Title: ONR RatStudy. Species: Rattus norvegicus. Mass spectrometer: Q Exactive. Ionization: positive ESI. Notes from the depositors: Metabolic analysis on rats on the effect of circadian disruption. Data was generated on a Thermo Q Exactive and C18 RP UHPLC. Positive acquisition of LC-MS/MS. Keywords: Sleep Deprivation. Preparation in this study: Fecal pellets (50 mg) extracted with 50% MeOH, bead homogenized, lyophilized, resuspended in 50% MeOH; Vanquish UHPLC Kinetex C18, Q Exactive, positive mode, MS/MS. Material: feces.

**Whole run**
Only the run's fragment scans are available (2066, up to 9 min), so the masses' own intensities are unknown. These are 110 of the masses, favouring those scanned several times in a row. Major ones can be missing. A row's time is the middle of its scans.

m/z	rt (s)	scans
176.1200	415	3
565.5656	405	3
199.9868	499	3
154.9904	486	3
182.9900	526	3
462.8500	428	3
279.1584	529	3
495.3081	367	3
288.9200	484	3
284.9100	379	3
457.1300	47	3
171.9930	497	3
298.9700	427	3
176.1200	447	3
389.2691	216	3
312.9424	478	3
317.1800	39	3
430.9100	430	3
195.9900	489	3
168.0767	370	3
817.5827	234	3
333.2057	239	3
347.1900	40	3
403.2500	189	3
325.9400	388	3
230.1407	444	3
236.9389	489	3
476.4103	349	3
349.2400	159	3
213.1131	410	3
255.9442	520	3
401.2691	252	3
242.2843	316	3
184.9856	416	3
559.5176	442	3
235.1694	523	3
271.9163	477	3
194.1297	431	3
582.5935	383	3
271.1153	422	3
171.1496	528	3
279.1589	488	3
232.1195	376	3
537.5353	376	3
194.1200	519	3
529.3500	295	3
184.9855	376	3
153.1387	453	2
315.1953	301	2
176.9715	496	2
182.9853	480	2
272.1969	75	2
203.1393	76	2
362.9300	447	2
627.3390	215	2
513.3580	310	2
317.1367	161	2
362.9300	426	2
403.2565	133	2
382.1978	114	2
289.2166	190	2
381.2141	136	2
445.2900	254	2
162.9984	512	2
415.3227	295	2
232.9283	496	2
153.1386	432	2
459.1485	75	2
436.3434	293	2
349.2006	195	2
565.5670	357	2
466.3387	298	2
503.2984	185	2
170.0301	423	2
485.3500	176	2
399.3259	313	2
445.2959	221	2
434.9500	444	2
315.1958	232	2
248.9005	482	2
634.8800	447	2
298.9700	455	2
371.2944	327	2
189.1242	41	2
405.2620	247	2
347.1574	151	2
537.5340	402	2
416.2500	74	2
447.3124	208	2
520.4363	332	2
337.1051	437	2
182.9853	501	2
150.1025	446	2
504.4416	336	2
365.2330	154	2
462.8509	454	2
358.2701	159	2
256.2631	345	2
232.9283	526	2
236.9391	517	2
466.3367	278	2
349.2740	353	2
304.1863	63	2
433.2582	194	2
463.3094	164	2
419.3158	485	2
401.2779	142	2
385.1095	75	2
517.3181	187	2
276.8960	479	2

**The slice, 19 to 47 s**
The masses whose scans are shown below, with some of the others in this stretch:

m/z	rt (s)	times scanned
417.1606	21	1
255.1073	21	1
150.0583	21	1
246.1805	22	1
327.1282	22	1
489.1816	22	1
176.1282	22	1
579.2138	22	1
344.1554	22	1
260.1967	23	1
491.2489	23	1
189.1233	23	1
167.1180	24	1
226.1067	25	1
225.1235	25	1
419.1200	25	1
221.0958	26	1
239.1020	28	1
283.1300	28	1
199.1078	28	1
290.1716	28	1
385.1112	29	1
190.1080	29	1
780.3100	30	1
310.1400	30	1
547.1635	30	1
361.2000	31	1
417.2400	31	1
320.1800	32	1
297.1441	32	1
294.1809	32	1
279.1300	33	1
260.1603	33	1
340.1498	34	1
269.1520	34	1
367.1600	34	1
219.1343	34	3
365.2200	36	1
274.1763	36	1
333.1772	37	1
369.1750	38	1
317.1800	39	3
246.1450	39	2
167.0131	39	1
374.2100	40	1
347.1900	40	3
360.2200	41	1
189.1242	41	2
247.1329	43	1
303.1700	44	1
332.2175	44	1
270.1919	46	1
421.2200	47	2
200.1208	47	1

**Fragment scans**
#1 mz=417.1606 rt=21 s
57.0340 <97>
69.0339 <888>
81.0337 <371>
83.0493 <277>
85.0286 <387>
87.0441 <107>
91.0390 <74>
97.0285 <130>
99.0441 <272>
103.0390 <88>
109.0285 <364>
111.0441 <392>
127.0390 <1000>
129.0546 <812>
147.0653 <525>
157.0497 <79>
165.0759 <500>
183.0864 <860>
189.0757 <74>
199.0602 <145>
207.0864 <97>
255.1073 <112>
Likely formula C15H28O13 ([M+H]+, ion C15H29O13+).
Assigned peaks:
- 57.0340 C3H5O+
- 69.0339 C4H5O+
- 81.0337 C5H5O+
- 83.0493 C5H7O+
- 85.0286 C4H5O2+
- 87.0441 C4H7O2+
- 91.0390 C3H7O3+
- 97.0285 C5H5O2+
- 99.0441 C5H7O2+
- 103.0390 C4H7O3+
- 109.0285 C6H5O2+
- 111.0441 C6H7O2+
- 127.0390 C6H7O3+
- 129.0546 C6H9O3+
- 147.0653 C6H11O4+
- 157.0497 C7H9O4+
- 165.0759 C6H13O5+
- 183.0864 C6H15O6+
- 189.0757 C8H13O5+
- 199.0602 C9H11O5+
- 207.0864 C8H15O6+
- 255.1073 C9H19O8+

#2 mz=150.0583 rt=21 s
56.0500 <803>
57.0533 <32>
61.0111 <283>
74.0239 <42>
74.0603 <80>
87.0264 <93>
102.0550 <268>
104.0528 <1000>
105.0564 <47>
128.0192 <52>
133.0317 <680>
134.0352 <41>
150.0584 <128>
Neutral formula C5H11NO2S ([M+H]+); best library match Methionine, SMILES CSCCC(N)C(=O)O. Isomers are not excluded.
Assigned peaks:
- 56.0500 C3H6N+
- 61.0111 C2H5S+
- 74.0239 C2H4NO2+
- 74.0603 C3H8NO+
- 87.0264 C4H7S+
- 102.0550 C4H8NO2+
- 104.0528 C4H10NS+
- 133.0317 C5H9O2S+
- 150.0584 C5H12NO2S+ precursor

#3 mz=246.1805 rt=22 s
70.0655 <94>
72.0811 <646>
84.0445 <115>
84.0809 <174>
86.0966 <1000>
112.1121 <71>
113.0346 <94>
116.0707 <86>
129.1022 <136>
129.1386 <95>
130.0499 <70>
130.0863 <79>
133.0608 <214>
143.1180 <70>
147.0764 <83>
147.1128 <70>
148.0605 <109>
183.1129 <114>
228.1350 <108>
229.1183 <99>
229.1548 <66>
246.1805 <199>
Likely formula C11H23N3O3 ([M+H]+, ion C11H24N3O3+).
Assigned peaks:
- 70.0655 C4H8N+
- 72.0811 C4H10N+
- 84.0445 C4H6NO+
- 84.0809 C5H10N+
- 86.0966 C5H12N+
- 112.1121 C7H14N+
- 113.0346 C4H5N2O2+
- 116.0707 C5H10NO2+
- 129.1022 C6H13N2O+
- 129.1386 C7H17N2+
- 130.0499 C5H8NO3+
- 130.0863 C6H12NO2+
- 133.0608 C4H9N2O3+
- 143.1180 C7H15N2O+
- 147.0764 C5H11N2O3+
- 147.1128 C6H15N2O2+
- 183.1129 C9H15N2O2+
- 229.1548 C11H21N2O3+
- 246.1805 C11H24N3O3+ precursor

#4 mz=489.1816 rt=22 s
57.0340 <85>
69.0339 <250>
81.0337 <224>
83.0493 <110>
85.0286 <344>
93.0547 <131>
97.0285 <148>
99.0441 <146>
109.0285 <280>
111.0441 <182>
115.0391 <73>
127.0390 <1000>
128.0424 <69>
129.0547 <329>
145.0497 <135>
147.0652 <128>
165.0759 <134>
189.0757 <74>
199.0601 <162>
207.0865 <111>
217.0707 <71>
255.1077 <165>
Likely formula C18H32O15 ([M+H]+, ion C18H33O15+).
Assigned peaks:
- 57.0340 C3H5O+
- 69.0339 C4H5O+
- 81.0337 C5H5O+
- 83.0493 C5H7O+
- 85.0286 C4H5O2+
- 93.0547 C3H9O3+
- 97.0285 C5H5O2+
- 99.0441 C5H7O2+
- 109.0285 C6H5O2+
- 111.0441 C6H7O2+
- 115.0391 C5H7O3+
- 127.0390 C6H7O3+
- 129.0547 C6H9O3+
- 145.0497 C6H9O4+
- 147.0652 C6H11O4+
- 165.0759 C6H13O5+
- 189.0757 C8H13O5+
- 199.0601 C9H11O5+
- 207.0865 C8H15O6+
- 217.0707 C9H13O6+
- 255.1077 C9H19O8+

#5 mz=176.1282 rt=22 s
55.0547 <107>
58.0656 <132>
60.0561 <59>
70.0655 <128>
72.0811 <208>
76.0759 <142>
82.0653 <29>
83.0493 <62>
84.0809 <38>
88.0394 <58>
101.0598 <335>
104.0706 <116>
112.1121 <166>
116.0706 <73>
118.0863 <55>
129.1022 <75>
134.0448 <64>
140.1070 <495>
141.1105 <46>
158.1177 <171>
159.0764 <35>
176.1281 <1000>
Likely formula C8H17NO3 ([M+H]+, ion C8H18NO3+).
Structure candidates for C8H17NO3 [M+H]+, most likely first:
- 5-(2-hydroxypropylamino)pentanoic acid, CC(O)CNCCCCC(=O)O, p=0.33
- 5-(1-hydroxypropan-2-ylamino)pentanoic acid, CC(CO)NCCCCC(=O)O, p=0.06
- other, p=0.61
Assigned peaks:
- 55.0547 C4H7+
- 58.0656 C3H8N+
- 70.0655 C4H8N+
- 72.0811 C4H10N+
- 76.0759 C3H10NO+
- 82.0653 C5H8N+
- 83.0493 C5H7O+
- 84.0809 C5H10N+
- 88.0394 C3H6NO2+
- 101.0598 C5H9O2+
- 104.0706 C4H10NO2+
- 112.1121 C7H14N+
- 116.0706 C5H10NO2+
- 118.0863 C5H12NO2+
- 140.1070 C8H14NO+
- 158.1177 C8H16NO2+
- 176.1281 C8H18NO3+ precursor

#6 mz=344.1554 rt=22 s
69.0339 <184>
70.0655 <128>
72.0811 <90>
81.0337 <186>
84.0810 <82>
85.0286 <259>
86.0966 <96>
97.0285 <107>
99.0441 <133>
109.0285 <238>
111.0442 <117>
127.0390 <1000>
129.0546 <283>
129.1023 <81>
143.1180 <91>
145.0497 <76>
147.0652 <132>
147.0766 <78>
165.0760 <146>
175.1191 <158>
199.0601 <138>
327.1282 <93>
Likely formula C12H22O10 ([M+NH4]+, ion C12H26NO10+).
Assigned peaks:
- 69.0339 C4H5O+
- 81.0337 C5H5O+
- 85.0286 C4H5O2+
- 97.0285 C5H5O2+
- 99.0441 C5H7O2+
- 109.0285 C6H5O2+
- 111.0442 C6H7O2+
- 127.0390 C6H7O3+
- 129.0546 C6H9O3+
- 145.0497 C6H9O4+
- 147.0652 C6H11O4+
- 165.0760 C6H13O5+
- 199.0601 C9H11O5+
- 327.1282 C12H23O10+

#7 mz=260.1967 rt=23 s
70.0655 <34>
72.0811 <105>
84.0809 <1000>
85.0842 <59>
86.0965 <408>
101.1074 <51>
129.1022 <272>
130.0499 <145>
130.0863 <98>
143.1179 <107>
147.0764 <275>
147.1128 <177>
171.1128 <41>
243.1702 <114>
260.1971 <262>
Likely formula C12H25N3O3 ([M+H]+, ion C12H26N3O3+).
Structure candidates for C12H25N3O3 [M+H]+, most likely first:
- Lysyl-Isoleucine, CCC(C)C(NC(=O)C(N)CCCCN)C(=O)O, p=0.09
- isoleucyl-lysine, CCC(C)C(N)C(=O)NC(CCCCN)C(=O)O, p=0.05
- H-Lys-Leu-OH, CC(C)CC(NC(=O)C(N)CCCCN)C(=O)O, p=0.05
- 6-amino-2-(2-aminohexanoylamino)hexanoic acid, CCCCC(N)C(=O)NC(CCCCN)C(=O)O, p=0.03
- other, p=0.78
Assigned peaks:
- 72.0811 C4H10N+
- 84.0809 C5H10N+
- 86.0965 C5H12N+
- 101.1074 C5H13N2+
- 129.1022 C6H13N2O+
- 130.0499 C5H8NO3+
- 130.0863 C6H12NO2+
- 143.1179 C7H15N2O+
- 147.0764 C5H11N2O3+
- 147.1128 C6H15N2O2+
- 171.1128 C8H15N2O2+
- 243.1702 C12H23N2O3+
- 260.1971 C12H26N3O3+ precursor

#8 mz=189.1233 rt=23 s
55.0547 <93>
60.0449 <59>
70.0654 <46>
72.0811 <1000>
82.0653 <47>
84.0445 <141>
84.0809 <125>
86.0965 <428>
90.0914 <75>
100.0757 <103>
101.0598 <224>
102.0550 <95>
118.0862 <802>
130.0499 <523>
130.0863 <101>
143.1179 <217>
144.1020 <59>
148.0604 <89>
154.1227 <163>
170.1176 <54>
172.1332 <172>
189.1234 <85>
Likely formula C8H16N2O3 ([M+H]+, ion C8H17N2O3+).
Structure candidates for C8H16N2O3 [M+H]+, most likely first:
- Ala-Val, CC(N)C(=O)NC(C(=O)O)C(C)C, p=0.15
- 2-(3-aminopropanoylamino)-3-methylbutanoic acid, CC(C)C(NC(=O)CCN)C(=O)O, p=0.04
- other, p=0.81
Assigned peaks:
- 55.0547 C4H7+
- 60.0449 C2H6NO+
- 70.0654 C4H8N+
- 72.0811 C4H10N+
- 82.0653 C5H8N+
- 84.0445 C4H6NO+
- 84.0809 C5H10N+
- 86.0965 C5H12N+
- 90.0914 C4H12NO+
- 100.0757 C5H10NO+
- 101.0598 C5H9O2+
- 102.0550 C4H8NO2+
- 118.0862 C5H12NO2+
- 130.0499 C5H8NO3+
- 130.0863 C6H12NO2+
- 143.1179 C7H15N2O+
- 144.1020 C7H14NO2+
- 189.1234 C8H17N2O3+ precursor

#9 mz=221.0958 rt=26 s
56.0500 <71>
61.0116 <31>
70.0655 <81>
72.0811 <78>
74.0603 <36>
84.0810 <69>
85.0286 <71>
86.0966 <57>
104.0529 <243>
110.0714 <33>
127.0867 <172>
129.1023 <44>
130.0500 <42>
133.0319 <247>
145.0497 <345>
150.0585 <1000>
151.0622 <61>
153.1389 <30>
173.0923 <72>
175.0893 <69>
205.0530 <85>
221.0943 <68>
Likely formula C8H16N2O3S ([M+H]+, ion C8H17N2O3S+).
Assigned peaks:
- 56.0500 C3H6N+
- 70.0655 C4H8N+
- 72.0811 C4H10N+
- 84.0810 C5H10N+
- 85.0286 C4H5O2+
- 86.0966 C5H12N+
- 104.0529 C4H10NS+
- 127.0867 C6H11N2O+
- 129.1023 C6H13N2O+
- 130.0500 C5H8NO3+
- 133.0319 C5H9O2S+
- 150.0585 C5H12NO2S+
- 173.0923 C7H13N2O3+
- 175.0893 C7H15N2OS+
- 221.0943 C8H17N2O3S+ precursor

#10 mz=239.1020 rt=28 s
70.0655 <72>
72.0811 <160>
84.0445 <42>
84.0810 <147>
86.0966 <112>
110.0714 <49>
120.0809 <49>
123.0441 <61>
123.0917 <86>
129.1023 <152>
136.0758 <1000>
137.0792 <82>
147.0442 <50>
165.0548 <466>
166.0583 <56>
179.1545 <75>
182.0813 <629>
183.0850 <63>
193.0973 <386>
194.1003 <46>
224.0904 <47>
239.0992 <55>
C11H14N2O4, [M+H]+: Gly-Tyr or an isomer (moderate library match). c1cc(O)ccc1CC(NC(=O)CN)C(=O)O.
Assigned peaks:
- 70.0655 C4H8N+
- 72.0811 C4H10N+
- 84.0810 C5H10N+
- 86.0966 C5H12N+
- 120.0809 C8H10N+
- 123.0441 C7H7O2+
- 136.0758 C8H10NO+
- 147.0442 C9H7O2+
- 165.0548 C9H9O3+
- 182.0813 C9H12NO3+
- 193.0973 C10H13N2O2+

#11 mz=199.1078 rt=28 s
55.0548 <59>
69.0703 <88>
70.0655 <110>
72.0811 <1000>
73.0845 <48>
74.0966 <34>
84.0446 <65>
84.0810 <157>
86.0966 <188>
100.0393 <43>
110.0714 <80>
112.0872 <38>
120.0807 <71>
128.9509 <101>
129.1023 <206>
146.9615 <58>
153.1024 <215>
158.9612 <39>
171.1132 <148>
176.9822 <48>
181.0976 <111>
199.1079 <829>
Ion formula C9H15N2O3+; adduct and structure open.
Assigned peaks:
- 55.0548 C4H7+
- 69.0703 C5H9+
- 70.0655 C4H8N+
- 72.0811 C4H10N+
- 84.0446 C4H6NO+
- 84.0810 C5H10N+
- 86.0966 C5H12N+
- 100.0393 C4H6NO2+
- 120.0807 C8H10N+
- 129.1023 C6H13N2O+
- 153.1024 C8H13N2O+
- 171.1132 C8H15N2O2+
- 181.0976 C9H13N2O2+
- 199.1079 C9H15N2O3+ precursor

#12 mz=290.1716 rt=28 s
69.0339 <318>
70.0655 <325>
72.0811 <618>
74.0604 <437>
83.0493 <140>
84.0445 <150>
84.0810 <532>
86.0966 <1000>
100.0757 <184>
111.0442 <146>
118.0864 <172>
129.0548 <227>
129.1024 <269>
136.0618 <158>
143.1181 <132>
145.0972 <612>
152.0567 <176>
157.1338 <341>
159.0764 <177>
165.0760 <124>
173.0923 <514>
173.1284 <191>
Likely formula C12H23N3O5 ([M+H]+, ion C12H24N3O5+).
Assigned peaks:
- 69.0339 C4H5O+
- 70.0655 C4H8N+
- 72.0811 C4H10N+
- 74.0604 C3H8NO+
- 83.0493 C5H7O+
- 84.0445 C4H6NO+
- 84.0810 C5H10N+
- 86.0966 C5H12N+
- 100.0757 C5H10NO+
- 111.0442 C6H7O2+
- 118.0864 C5H12NO2+
- 129.0548 C6H9O3+
- 129.1024 C6H13N2O+
- 143.1181 C7H15N2O+
- 145.0972 C6H13N2O2+
- 157.1338 C8H17N2O+
- 159.0764 C6H11N2O3+
- 165.0760 C6H13O5+
- 173.0923 C7H13N2O3+
- 173.1284 C8H17N2O2+

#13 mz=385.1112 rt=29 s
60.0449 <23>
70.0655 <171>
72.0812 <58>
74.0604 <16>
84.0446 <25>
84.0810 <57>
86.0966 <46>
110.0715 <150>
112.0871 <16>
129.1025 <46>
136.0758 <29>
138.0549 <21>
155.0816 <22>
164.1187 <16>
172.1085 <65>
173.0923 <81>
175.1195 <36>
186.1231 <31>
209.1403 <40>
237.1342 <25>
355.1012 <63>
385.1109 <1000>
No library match. Ranked ion formulas (unconfirmed): C11H22N4O9P+, score 0.15. Losses from the precursor: CH2O to 355.1012. Low-mass fragments fit 86.0966 C5H12N+, 84.0810 C5H10N+, 84.0446 C4H6NO+, 74.0604 C3H8NO+, 72.0812 C4H10N+, 70.0655 C4H8N+, 60.0449 C2H6NO+. Possible markers: 86.0966 (leucine or isoleucine immonium), 84.0810 (lysine or pipecolate immonium), 70.0655 (proline immonium).

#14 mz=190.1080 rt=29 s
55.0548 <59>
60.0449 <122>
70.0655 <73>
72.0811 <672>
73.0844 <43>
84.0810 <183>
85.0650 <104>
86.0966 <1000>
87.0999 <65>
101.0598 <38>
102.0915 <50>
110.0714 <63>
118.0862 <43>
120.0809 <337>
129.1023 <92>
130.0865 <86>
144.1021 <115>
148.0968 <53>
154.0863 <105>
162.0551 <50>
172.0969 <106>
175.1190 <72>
Ion formula C8H16NO4+; adduct and structure open. A better scan would help confirm this.
Assigned peaks:
- 55.0548 C4H7+
- 60.0449 C2H6NO+
- 70.0655 C4H8N+
- 72.0811 C4H10N+
- 84.0810 C5H10N+
- 85.0650 C5H9O+
- 86.0966 C5H12N+
- 102.0915 C5H12NO+
- 118.0862 C5H12NO2+
- 130.0865 C6H12NO2+
- 144.1021 C7H14NO2+
- 148.0968 C6H14NO3+
- 154.0863 C8H12NO2+
- 172.0969 C8H14NO3+

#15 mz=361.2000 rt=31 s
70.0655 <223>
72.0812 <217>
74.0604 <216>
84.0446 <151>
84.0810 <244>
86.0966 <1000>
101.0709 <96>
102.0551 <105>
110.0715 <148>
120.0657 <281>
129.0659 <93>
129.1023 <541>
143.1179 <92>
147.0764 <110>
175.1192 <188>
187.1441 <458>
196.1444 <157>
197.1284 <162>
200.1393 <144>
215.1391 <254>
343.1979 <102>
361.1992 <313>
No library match. No formula scored well. Low-mass fragments fit 147.0764 C5H11N2O3+, 129.0659 C5H9N2O2+, 120.0657 C4H10NO3+, 102.0551 C4H8NO2+, 101.0709 C4H9N2O+, 86.0966 C5H12N+, 84.0810 C5H10N+, 84.0446 C4H6NO+, 74.0604 C3H8NO+, 72.0812 C4H10N+, 70.0655 C4H8N+. Possible markers: 86.0966 (leucine or isoleucine immonium), 84.0810 (lysine or pipecolate immonium), 84.0446 (glutamate or glutamine fragment).

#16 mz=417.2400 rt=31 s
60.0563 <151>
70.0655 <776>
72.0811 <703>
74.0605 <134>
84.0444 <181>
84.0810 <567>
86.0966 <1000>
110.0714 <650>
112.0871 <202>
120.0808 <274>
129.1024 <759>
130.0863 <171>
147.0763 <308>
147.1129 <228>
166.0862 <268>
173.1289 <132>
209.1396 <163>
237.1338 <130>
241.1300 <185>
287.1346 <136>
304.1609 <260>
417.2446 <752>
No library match. No formula scored well. Low-mass fragments fit 147.1129 C6H15N2O2+, 147.0763 C5H11N2O3+, 120.0808 C8H10N+, 86.0966 C5H12N+, 84.0810 C5H10N+, 84.0444 C4H6NO+, 74.0605 C3H8NO+, 72.0811 C4H10N+, 70.0655 C4H8N+. Possible markers: 120.0808 (phenylalanine immonium), 86.0966 (leucine or isoleucine immonium), 84.0810 (lysine or pipecolate immonium).

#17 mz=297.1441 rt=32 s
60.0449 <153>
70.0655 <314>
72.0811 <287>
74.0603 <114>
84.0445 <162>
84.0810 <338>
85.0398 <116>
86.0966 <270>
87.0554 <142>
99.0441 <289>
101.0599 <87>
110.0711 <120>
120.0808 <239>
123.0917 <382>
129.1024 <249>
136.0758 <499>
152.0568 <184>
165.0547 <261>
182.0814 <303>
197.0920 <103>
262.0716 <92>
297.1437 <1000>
Formula C14H20N2O5 ([M+H]+), rings plus double bonds: 6. No structure assigned.
Assigned peaks:
- 60.0449 C2H6NO+
- 70.0655 C4H8N+
- 72.0811 C4H10N+
- 74.0603 C3H8NO+
- 84.0445 C4H6NO+
- 84.0810 C5H10N+
- 85.0398 C3H5N2O+
- 86.0966 C5H12N+
- 87.0554 C3H7N2O+
- 99.0441 C5H7O2+
- 101.0599 C5H9O2+
- 120.0808 C8H10N+
- 123.0917 C7H11N2+
- 129.1024 C6H13N2O+
- 136.0758 C8H10NO+
- 165.0547 C9H9O3+
- 182.0814 C9H12NO3+
- 197.0920 C9H13N2O3+
- 297.1437 C14H21N2O5+ precursor

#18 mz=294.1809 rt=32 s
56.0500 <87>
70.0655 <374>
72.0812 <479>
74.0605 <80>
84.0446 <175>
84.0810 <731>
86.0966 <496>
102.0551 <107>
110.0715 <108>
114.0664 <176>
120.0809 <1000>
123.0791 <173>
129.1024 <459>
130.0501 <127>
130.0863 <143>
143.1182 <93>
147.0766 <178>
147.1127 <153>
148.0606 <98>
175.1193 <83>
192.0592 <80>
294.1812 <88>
Best ion formula, uncertain: C15H24N3O3+.
Assigned peaks:
- 56.0500 C3H6N+
- 70.0655 C4H8N+
- 72.0812 C4H10N+
- 74.0605 C3H8NO+
- 84.0446 C4H6NO+
- 84.0810 C5H10N+
- 86.0966 C5H12N+
- 102.0551 C4H8NO2+
- 110.0715 C5H8N3+
- 114.0664 C4H8N3O+
- 120.0809 C8H10N+
- 123.0791 C6H9N3+•
- 129.1024 C6H13N2O+
- 130.0501 C5H8NO3+
- 130.0863 C6H12NO2+
- 143.1182 C7H15N2O+
- 147.0766 C5H11N2O3+
- 147.1127 C6H15N2O2+
- 294.1812 C15H24N3O3+ precursor

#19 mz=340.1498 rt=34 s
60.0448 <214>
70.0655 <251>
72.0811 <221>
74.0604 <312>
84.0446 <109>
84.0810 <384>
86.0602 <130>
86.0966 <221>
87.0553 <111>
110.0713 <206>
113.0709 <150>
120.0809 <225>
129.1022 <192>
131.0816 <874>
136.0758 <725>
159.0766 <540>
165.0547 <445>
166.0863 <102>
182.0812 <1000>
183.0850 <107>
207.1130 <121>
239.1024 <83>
Likely formula C15H21N3O6 ([M+H]+, ion C15H22N3O6+).
Structure candidates for C15H21N3O6 [M+H]+, most likely first:
- Ser-Ala-Tyr, CC(NC(=O)C(N)CO)C(=O)NC(Cc1ccc(O)cc1)C(=O)O, p=0.15
- other, p=0.85
Assigned peaks:
- 60.0448 C2H6NO+
- 70.0655 C4H8N+
- 72.0811 C4H10N+
- 74.0604 C3H8NO+
- 84.0446 C4H6NO+
- 84.0810 C5H10N+
- 86.0602 C4H8NO+
- 86.0966 C5H12N+
- 87.0553 C3H7N2O+
- 110.0713 C5H8N3+
- 113.0709 C5H9N2O+
- 120.0809 C8H10N+
- 129.1022 C6H13N2O+
- 131.0816 C5H11N2O2+
- 136.0758 C8H10NO+
- 159.0766 C6H11N2O3+
- 165.0547 C9H9O3+
- 166.0863 C9H12NO2+
- 182.0812 C9H12NO3+
- 207.1130 C11H15N2O2+
- 239.1024 C11H15N2O4+

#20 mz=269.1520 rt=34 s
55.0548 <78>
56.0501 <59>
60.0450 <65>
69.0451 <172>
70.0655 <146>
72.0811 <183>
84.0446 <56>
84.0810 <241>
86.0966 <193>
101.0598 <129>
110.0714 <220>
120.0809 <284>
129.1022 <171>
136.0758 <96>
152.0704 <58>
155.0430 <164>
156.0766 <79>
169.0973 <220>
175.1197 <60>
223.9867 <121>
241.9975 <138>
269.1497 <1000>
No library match. No formula scored well. Low-mass fragments fit 120.0809 C8H10N+, 86.0966 C5H12N+, 84.0810 C5H10N+, 72.0811 C4H10N+, 70.0655 C4H8N+, 69.0451 C3H5N2+, 60.0450 C2H6NO+, 56.0501 C3H6N+, 55.0548 C4H7+. Possible markers: 120.0809 (phenylalanine immonium), 86.0966 (leucine or isoleucine immonium), 84.0810 (lysine or pipecolate immonium).

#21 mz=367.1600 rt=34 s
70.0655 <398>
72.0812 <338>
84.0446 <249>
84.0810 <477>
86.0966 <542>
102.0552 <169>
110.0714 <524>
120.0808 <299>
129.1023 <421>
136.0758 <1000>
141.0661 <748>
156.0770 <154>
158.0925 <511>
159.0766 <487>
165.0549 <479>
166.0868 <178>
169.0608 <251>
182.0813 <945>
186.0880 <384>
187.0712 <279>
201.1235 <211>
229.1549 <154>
Likely formula C16H22N4O6 ([M+H]+, ion C16H23N4O6+).
Assigned peaks:
- 70.0655 C4H8N+
- 72.0812 C4H10N+
- 84.0446 C4H6NO+
- 84.0810 C5H10N+
- 86.0966 C5H12N+
- 102.0552 C4H8NO2+
- 110.0714 C5H8N3+
- 120.0808 C8H10N+
- 129.1023 C6H13N2O+
- 136.0758 C8H10NO+
- 141.0661 C6H9N2O2+
- 156.0770 C6H10N3O2+
- 158.0925 C6H12N3O2+
- 159.0766 C6H11N2O3+
- 165.0549 C9H9O3+
- 166.0868 C9H12NO2+
- 169.0608 C7H9N2O3+
- 182.0813 C9H12NO3+
- 186.0880 C7H12N3O3+
- 187.0712 C7H11N2O4+
- 201.1235 C9H17N2O3+

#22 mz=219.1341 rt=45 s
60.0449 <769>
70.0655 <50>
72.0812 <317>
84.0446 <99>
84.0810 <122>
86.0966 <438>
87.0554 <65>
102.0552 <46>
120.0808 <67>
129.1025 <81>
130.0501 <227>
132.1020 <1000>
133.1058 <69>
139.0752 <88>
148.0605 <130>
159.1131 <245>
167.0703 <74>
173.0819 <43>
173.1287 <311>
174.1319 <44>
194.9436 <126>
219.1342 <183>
Ion formula C9H19N2O4+; adduct and structure open.
Assigned peaks:
- 60.0449 C2H6NO+
- 70.0655 C4H8N+
- 72.0812 C4H10N+
- 84.0446 C4H6NO+
- 84.0810 C5H10N+
- 86.0966 C5H12N+
- 87.0554 C3H7N2O+
- 102.0552 C4H8NO2+
- 120.0808 C8H10N+
- 129.1025 C6H13N2O+
- 130.0501 C5H8NO3+
- 132.1020 C6H14NO2+
- 139.0752 C8H11O2+
- 148.0605 C5H10NO4+
- 159.1131 C7H15N2O2+
- 173.0819 C8H13O4+
- 173.1287 C8H17N2O2+
- 219.1342 C9H19N2O4+ precursor

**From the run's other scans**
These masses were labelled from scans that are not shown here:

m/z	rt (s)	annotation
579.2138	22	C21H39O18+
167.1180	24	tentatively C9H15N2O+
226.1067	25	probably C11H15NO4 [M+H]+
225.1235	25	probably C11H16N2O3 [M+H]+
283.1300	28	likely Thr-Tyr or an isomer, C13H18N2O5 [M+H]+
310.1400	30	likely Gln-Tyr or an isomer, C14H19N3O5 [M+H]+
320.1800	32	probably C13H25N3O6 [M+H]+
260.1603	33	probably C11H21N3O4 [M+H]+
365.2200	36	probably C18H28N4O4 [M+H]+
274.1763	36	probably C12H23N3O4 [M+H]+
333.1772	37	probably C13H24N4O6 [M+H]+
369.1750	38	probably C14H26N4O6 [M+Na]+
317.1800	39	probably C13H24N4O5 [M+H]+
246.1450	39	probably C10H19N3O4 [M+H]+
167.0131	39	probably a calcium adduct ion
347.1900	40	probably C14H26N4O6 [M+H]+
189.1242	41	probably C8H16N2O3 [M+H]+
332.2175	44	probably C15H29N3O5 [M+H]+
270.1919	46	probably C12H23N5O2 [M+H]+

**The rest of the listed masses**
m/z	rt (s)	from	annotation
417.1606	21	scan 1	probably C15H28O13 [M+H]+
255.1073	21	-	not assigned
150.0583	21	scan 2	putatively Methionine, C5H11NO2S [M+H]+
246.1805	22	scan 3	probably C11H23N3O3 [M+H]+
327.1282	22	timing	probably [M+H]+ of the molecule that gives 344.1554 (C12H22O10)
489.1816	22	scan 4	probably C18H32O15 [M+H]+
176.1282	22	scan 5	probably C8H17NO3 [M+H]+
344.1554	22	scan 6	probably C12H22O10 [M+NH4]+
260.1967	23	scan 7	probably C12H25N3O3 [M+H]+
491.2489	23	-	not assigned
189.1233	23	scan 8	probably C8H16N2O3 [M+H]+
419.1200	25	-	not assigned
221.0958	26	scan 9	probably C8H16N2O3S [M+H]+
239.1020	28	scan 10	tentatively Gly-Tyr or an isomer, C11H14N2O4 [M+H]+
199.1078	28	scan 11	C9H15N2O3+
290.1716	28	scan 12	probably C12H23N3O5 [M+H]+
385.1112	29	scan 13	not assigned
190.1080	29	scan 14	probably C8H16NO4+
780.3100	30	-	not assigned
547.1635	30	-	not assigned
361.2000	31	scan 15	not assigned
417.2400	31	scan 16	not assigned
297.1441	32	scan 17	probably C14H20N2O5 [M+H]+
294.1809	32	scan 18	tentatively C15H24N3O3+
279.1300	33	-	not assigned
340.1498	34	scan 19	probably C15H21N3O6 [M+H]+
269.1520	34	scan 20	not assigned
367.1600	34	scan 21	probably C16H22N4O6 [M+H]+
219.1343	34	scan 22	C9H19N2O4+
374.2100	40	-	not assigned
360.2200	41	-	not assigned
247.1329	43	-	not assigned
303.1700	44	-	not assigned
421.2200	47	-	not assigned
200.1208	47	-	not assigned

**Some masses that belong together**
- At 22 s, 2 masses probably come from one molecule, C12H22O10: 344.1554 [M+NH4]+ and 327.1282 [M+H]+.